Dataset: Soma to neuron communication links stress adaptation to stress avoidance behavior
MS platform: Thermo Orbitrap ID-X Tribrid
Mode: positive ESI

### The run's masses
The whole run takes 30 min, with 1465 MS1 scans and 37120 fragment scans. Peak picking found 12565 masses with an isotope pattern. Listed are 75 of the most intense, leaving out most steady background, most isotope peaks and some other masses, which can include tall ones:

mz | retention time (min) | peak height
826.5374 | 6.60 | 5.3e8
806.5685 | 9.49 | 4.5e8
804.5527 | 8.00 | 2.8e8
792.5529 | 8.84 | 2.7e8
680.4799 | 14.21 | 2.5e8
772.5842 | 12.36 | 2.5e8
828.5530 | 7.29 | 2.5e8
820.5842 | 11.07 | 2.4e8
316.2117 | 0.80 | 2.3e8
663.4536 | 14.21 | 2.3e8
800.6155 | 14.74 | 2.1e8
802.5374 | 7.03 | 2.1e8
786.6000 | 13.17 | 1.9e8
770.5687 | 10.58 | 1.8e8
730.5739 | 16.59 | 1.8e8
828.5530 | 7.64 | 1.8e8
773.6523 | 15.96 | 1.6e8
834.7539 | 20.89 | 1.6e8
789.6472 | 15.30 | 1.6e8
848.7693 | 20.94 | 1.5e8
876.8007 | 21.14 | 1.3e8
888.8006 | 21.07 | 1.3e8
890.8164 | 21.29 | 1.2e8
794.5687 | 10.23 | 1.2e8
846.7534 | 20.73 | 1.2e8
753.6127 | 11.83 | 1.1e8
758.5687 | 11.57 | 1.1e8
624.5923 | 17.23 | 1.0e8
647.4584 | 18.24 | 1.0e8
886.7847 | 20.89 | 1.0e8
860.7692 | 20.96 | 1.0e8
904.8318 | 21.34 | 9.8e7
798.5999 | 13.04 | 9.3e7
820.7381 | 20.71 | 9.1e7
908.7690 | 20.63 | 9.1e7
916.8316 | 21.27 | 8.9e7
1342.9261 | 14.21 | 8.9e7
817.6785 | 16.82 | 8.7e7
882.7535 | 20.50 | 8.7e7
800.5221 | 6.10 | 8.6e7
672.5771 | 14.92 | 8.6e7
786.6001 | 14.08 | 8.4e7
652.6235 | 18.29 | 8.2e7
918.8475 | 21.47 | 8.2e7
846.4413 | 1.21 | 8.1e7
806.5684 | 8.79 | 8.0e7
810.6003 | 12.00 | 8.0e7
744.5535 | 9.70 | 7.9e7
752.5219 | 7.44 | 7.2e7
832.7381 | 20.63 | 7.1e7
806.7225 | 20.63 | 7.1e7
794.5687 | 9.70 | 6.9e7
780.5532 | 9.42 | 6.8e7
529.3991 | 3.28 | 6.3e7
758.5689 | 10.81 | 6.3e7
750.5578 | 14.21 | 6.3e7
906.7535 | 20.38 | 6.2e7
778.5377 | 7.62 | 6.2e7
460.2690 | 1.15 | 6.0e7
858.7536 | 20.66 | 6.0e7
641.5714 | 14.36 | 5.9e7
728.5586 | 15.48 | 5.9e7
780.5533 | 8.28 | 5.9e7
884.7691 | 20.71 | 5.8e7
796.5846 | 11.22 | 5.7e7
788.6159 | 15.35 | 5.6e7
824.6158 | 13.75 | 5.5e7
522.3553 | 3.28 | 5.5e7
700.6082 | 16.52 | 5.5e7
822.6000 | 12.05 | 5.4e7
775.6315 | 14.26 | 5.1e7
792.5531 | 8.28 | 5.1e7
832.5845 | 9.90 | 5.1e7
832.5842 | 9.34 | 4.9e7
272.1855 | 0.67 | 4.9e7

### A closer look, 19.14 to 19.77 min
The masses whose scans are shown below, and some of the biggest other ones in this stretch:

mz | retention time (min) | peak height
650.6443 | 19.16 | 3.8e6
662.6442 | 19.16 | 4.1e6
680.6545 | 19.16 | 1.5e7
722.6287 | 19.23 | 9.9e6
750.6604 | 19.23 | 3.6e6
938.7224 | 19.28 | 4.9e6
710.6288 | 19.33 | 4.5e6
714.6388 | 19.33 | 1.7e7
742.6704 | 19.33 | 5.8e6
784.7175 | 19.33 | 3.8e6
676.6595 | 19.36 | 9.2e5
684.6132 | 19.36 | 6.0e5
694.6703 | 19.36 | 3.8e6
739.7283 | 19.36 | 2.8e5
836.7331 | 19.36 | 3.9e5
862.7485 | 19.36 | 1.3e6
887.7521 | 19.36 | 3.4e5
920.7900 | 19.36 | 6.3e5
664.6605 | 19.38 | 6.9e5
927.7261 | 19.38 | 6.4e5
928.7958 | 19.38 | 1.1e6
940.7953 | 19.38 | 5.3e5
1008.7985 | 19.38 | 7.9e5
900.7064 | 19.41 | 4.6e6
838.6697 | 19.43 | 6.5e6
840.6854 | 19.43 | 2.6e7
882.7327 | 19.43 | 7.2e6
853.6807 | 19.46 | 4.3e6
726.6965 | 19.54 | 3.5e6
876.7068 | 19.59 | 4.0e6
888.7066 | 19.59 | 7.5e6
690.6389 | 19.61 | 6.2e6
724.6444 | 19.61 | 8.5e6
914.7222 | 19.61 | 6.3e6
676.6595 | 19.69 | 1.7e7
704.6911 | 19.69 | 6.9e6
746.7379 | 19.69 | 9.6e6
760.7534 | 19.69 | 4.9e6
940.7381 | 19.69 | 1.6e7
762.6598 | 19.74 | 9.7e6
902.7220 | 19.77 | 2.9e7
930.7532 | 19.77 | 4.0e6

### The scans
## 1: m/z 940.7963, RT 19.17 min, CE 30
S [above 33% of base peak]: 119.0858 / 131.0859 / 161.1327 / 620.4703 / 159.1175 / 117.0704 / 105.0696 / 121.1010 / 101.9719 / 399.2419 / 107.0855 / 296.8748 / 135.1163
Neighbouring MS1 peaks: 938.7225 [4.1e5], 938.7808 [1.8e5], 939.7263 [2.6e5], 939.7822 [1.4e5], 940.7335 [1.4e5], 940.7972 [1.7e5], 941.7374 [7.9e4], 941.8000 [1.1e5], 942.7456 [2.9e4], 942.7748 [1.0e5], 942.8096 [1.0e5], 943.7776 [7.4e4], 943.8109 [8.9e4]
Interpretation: Best ion formula, uncertain: C59H106NO7+.
Ranked candidates for C59H102O7 [M+NH4]+:
CCCCCC=CCC=CCCCCCCCC(=O)OCC(CO)(COC(=O)CCCCCCCC=CCC=CCCCCC)COC(=O)CCCCCCCC=CCC=CCCCCC 17%
none of these 83%
Annotated peaks:
161.1327: C12H17+
135.1163: C10H15+
131.0859: C10H11+
121.1010: C9H13+
119.0858: C9H11+
117.0704: C9H9+
107.0855: C8H11+
105.0696: C8H9+

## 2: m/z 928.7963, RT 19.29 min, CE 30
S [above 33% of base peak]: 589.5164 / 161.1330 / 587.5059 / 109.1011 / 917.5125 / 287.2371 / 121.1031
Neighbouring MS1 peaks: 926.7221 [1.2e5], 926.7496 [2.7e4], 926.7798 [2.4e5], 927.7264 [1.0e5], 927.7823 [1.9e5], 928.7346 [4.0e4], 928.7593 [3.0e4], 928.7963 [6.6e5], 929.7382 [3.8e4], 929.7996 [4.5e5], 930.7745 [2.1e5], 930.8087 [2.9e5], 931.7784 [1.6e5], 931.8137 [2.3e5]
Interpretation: Best ion formula, uncertain: C58H106NO7+.
Annotated peaks:
589.5164: C38H69O4+
287.2371: C20H31O+
161.1330: C12H17+
109.1011: C8H13+

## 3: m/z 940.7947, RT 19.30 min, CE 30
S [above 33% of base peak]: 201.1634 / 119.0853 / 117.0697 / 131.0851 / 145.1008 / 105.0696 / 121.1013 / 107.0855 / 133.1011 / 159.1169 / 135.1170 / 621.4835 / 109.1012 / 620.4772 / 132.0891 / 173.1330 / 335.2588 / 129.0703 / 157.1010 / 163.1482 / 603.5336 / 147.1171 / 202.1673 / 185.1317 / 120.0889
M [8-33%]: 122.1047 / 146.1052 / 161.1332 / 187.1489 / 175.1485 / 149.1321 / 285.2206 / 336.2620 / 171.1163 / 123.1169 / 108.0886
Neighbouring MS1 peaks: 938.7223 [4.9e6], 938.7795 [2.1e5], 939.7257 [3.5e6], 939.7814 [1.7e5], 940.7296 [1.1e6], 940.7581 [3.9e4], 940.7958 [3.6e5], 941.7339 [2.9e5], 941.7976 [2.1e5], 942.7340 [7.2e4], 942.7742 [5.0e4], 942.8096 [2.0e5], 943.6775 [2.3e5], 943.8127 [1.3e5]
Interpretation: Best ion formula, uncertain: C59H106NO7+. The spectrum may be mixed.
Annotated peaks:
603.5336: C39H71O4+
285.2206: C20H29O+
201.1634: C15H21+
185.1317: C14H17+
175.1485: C13H19+
173.1330: C13H17+
171.1163: C13H15+
163.1482: C12H19+
159.1169: C12H15+
157.1010: C12H13+
149.1321: C11H17+
147.1171: C11H15+
145.1008: C11H13+
135.1170: C10H15+
133.1011: C10H13+
131.0851: C10H11+
129.0703: C10H9+
123.1169: C9H15+
121.1013: C9H13+
119.0853: C9H11+
117.0697: C9H9+
109.1012: C8H13+
107.0855: C8H11+
105.0696: C8H9+

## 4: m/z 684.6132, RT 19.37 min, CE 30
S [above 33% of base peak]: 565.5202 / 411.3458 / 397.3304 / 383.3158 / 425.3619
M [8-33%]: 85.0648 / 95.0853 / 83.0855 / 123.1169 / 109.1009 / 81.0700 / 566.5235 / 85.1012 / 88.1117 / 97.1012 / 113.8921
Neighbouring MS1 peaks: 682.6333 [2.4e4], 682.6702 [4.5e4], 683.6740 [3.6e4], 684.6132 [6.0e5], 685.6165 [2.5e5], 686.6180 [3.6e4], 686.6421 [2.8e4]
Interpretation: Composition C41H82NO6+; not identified further. Class: Glycerolipids.
Annotated peaks:
565.5202: C39H67NO+•
425.3619: C26H49O4+
411.3458: C25H47O4+
397.3304: C24H45O4+
383.3158: C23H43O4+
123.1169: C9H15+
109.1009: C8H13+
97.1012: C7H13+
95.0853: C7H11+
85.1012: C6H13+
85.0648: C5H9O+
83.0855: C6H11+
81.0700: C6H9+

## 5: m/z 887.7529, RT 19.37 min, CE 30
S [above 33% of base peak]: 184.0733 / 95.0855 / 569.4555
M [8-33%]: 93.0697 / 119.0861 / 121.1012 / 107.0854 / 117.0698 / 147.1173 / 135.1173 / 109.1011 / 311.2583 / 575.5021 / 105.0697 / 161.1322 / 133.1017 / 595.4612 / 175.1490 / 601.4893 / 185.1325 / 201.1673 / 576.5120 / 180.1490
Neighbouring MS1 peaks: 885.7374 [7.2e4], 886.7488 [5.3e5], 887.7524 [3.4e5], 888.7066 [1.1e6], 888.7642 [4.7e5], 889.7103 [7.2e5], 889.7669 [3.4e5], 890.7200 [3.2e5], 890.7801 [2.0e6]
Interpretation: By mass alone: 161.1322 C12H17+, 121.1012 C9H13+, 117.0698 C9H9+, 109.1011 C8H13+, 107.0854 C8H11+, 105.0697 C8H9+, 95.0855 C7H11+, 93.0697 C7H9+. No formula scored well. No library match.

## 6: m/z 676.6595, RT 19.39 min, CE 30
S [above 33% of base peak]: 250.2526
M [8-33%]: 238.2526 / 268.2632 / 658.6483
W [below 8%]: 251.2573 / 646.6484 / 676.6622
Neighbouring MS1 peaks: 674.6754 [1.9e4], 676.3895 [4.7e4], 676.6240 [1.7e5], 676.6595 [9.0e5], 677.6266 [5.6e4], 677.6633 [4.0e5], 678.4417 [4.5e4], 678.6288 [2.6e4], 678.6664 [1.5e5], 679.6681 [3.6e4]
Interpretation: Composition C44H86NO3+; not identified further. Class: Sphingolipids.
Annotated peaks:
676.6622: precursor
658.6483: C44H84NO2+ loss of H2O
268.2632: C17H34NO+
250.2526: C17H32N+
238.2526: C16H32N+

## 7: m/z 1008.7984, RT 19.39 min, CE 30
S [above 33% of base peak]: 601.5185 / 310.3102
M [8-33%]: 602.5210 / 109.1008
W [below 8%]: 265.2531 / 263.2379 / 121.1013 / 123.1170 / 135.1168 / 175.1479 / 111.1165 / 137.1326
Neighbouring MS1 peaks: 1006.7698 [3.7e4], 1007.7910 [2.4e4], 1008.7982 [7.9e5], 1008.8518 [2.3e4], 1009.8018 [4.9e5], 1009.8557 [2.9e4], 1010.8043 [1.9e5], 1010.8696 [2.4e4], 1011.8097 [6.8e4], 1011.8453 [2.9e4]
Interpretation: C59H111NO9P+; most likely C59H110NO9P as [M+H]+. No structure assigned. Class: Glycerophospholipids.
Ranked candidates for C59H110NO9P [M+H]+:
CCCCCC=CCC=CCCCCCCCC(=O)OC(COC(=O)CCCCCCCCCC=CCCCCCC)COP(=O)(O)OCCNC(=O)CCCCCCCCCCCCCCCCC 29%
none of these 71%
Annotated peaks:
601.5185: C39H69O4+
310.3102: C20H40NO+
123.1170: C9H15+
121.1013: C9H13+
109.1008: C8H13+

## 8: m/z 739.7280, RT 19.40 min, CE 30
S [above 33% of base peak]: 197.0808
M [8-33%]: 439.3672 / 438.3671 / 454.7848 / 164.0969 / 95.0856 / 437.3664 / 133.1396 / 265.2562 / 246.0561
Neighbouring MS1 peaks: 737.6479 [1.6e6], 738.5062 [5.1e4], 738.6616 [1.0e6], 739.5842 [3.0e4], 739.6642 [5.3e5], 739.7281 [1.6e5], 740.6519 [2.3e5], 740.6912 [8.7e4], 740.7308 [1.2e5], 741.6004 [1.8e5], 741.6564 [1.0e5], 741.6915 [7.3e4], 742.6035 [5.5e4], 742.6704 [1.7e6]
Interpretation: By mass alone: 95.0856 C7H11+. Candidate ion formulas, none certain: C46H95N2O4+ 0.28. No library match. The spectrum may be mixed.

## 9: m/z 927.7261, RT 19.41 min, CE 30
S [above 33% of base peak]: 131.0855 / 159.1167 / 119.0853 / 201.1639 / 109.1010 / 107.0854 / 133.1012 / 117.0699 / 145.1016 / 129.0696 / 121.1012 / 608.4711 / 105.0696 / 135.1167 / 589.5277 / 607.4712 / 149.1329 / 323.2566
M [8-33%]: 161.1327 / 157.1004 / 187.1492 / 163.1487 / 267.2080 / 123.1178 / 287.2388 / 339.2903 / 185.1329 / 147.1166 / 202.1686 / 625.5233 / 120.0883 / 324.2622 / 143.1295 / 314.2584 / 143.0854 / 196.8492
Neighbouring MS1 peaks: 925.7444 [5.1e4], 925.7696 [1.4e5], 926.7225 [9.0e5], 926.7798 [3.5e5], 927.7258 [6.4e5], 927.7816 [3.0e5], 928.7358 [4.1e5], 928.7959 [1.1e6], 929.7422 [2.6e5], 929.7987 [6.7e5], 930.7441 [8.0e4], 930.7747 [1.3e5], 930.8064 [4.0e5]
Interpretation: Composition C60H96NO6+; not identified further. Class: Glycerolipids. The selected precursor is its M+1 isotope peak.

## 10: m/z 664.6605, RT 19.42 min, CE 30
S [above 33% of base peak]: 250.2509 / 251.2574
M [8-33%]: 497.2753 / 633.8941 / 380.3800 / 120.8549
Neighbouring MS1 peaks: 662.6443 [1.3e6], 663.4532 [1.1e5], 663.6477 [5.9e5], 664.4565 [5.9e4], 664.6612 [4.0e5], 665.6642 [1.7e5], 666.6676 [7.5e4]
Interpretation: Best ion formula, uncertain: C43H86NO3+. Much of the strong signal is not assigned to this ion.

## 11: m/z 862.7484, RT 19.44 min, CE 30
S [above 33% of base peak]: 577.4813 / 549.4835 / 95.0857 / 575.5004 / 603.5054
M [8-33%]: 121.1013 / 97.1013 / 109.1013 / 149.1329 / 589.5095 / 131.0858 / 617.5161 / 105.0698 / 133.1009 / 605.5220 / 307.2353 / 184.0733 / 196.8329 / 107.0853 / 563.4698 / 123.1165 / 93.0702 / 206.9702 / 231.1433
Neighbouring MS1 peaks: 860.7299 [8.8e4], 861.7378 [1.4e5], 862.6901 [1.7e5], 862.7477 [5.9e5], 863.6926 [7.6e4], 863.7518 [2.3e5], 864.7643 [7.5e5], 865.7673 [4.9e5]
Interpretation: Best ion formula, uncertain: C53H100NO7+.
Annotated peaks:
577.4813: C36H65O5+
575.5004: C37H67O4+
149.1329: C11H17+
133.1009: C10H13+
131.0858: C10H11+
123.1165: C9H15+
121.1013: C9H13+
109.1013: C8H13+
107.0853: C8H11+
105.0698: C8H9+
97.1013: C7H13+
95.0857: C7H11+
93.0702: C7H9+

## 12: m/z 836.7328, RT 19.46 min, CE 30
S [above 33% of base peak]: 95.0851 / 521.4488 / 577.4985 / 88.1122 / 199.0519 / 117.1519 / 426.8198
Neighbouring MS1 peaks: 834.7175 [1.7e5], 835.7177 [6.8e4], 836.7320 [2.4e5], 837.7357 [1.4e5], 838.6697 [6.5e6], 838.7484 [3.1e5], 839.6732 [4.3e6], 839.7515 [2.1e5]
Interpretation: Composition C51H98NO7+; not identified further. This scan alone may not settle the call.

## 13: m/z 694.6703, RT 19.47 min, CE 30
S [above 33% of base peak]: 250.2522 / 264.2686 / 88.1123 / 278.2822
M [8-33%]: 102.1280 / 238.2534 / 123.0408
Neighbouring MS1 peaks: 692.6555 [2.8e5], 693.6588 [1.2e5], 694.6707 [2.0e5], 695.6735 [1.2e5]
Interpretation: C44H88NO4+; most likely C44H87NO4 as [M+H]+. No structure assigned. Class: Sphingolipids.
Annotated peaks:
264.2686: C18H34N+
250.2522: C17H32N+
102.1280: C6H16N+
88.1123: C5H14N+

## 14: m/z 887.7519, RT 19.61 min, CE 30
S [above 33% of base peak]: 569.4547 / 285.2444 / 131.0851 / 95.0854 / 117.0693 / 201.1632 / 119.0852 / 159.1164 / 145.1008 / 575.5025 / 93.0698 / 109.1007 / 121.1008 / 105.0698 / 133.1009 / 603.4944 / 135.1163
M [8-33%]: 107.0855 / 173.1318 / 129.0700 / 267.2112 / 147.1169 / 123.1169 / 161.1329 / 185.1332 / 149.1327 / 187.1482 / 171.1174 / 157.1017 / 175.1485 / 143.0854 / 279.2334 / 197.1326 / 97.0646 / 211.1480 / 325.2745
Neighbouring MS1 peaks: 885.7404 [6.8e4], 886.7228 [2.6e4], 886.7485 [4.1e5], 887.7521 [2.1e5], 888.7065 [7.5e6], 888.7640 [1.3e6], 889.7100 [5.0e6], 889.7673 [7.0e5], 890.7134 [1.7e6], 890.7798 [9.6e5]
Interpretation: By mass alone: 173.1318 C13H17+, 159.1164 C12H15+, 147.1169 C11H15+, 145.1008 C11H13+, 143.0854 C11H11+, 135.1163 C10H15+, 133.1009 C10H13+, 131.0851 C10H11+, 129.0700 C10H9+, 123.1169 C9H15+, 121.1008 C9H13+, 119.0852 C9H11+, 117.0693 C9H9+, 109.1007 C8H13+, 107.0855 C8H11+, 105.0698 C8H9+, 97.0646 C6H9O+, 95.0854 C7H11+, 93.0698 C7H9+. No formula scored well. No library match.

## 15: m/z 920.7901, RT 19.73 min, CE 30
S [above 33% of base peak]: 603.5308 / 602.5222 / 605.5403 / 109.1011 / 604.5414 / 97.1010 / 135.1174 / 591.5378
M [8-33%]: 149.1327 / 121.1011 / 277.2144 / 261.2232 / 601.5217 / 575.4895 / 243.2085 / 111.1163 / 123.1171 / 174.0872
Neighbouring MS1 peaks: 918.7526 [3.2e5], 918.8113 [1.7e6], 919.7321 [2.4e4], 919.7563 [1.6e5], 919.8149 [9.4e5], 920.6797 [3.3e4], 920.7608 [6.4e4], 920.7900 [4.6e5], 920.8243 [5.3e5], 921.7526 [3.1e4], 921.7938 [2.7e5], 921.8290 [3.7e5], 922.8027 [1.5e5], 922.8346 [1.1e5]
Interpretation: By mass alone: 174.0872 C6H12N3O3+, 121.1011 C9H13+, 111.1163 C8H15+, 109.1011 C8H13+, 97.1010 C7H13+. No formula scored well. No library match. The spectrum may be mixed.

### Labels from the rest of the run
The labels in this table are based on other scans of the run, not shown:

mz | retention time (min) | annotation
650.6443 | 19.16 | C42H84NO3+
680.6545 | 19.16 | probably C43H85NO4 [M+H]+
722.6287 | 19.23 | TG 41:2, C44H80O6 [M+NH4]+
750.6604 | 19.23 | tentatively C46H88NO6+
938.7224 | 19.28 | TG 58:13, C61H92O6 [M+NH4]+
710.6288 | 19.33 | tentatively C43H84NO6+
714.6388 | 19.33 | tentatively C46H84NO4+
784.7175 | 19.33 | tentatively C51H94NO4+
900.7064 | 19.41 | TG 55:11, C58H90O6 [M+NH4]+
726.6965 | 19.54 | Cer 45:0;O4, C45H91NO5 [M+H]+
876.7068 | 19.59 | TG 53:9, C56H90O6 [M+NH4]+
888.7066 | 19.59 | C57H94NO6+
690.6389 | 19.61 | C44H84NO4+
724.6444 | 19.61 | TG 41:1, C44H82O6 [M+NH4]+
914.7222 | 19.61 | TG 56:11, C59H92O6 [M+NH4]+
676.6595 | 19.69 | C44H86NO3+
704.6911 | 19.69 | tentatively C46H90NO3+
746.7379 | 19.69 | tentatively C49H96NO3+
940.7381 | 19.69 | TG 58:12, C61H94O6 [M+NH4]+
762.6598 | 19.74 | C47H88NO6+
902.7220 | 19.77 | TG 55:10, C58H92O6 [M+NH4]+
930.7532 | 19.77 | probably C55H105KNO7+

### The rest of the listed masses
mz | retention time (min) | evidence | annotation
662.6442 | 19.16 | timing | probably [M+H-H2O]+ of the molecule that gives 680.6545 (C43H85NO4)
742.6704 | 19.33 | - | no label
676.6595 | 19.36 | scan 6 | C44H86NO3+
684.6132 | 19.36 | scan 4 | C41H82NO6+
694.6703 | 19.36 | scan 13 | probably C44H87NO4 [M+H]+
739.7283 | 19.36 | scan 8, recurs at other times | no label (perhaps background, or a peak's tail)
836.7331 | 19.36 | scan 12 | probably C51H98NO7+
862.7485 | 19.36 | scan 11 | tentatively C53H100NO7+
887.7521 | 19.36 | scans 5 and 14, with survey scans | probably an isotope peak of 886.7489
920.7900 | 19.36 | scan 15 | no label
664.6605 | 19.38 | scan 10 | tentatively C43H86NO3+ (the spectrum may be mixed)
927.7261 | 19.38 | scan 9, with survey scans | probably an isotope peak of 926.7229
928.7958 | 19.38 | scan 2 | tentatively C58H106NO7+
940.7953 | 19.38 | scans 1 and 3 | tentatively C59H106NO7+
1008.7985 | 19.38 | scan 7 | probably C59H110NO9P [M+H]+
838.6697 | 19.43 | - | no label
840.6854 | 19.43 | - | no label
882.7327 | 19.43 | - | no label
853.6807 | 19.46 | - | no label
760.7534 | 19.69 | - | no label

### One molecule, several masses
- At 19.16 min, 2 masses probably come from one molecule, C43H85NO4: 680.6545 [M+H]+ and 662.6442 [M+H-H2O]+.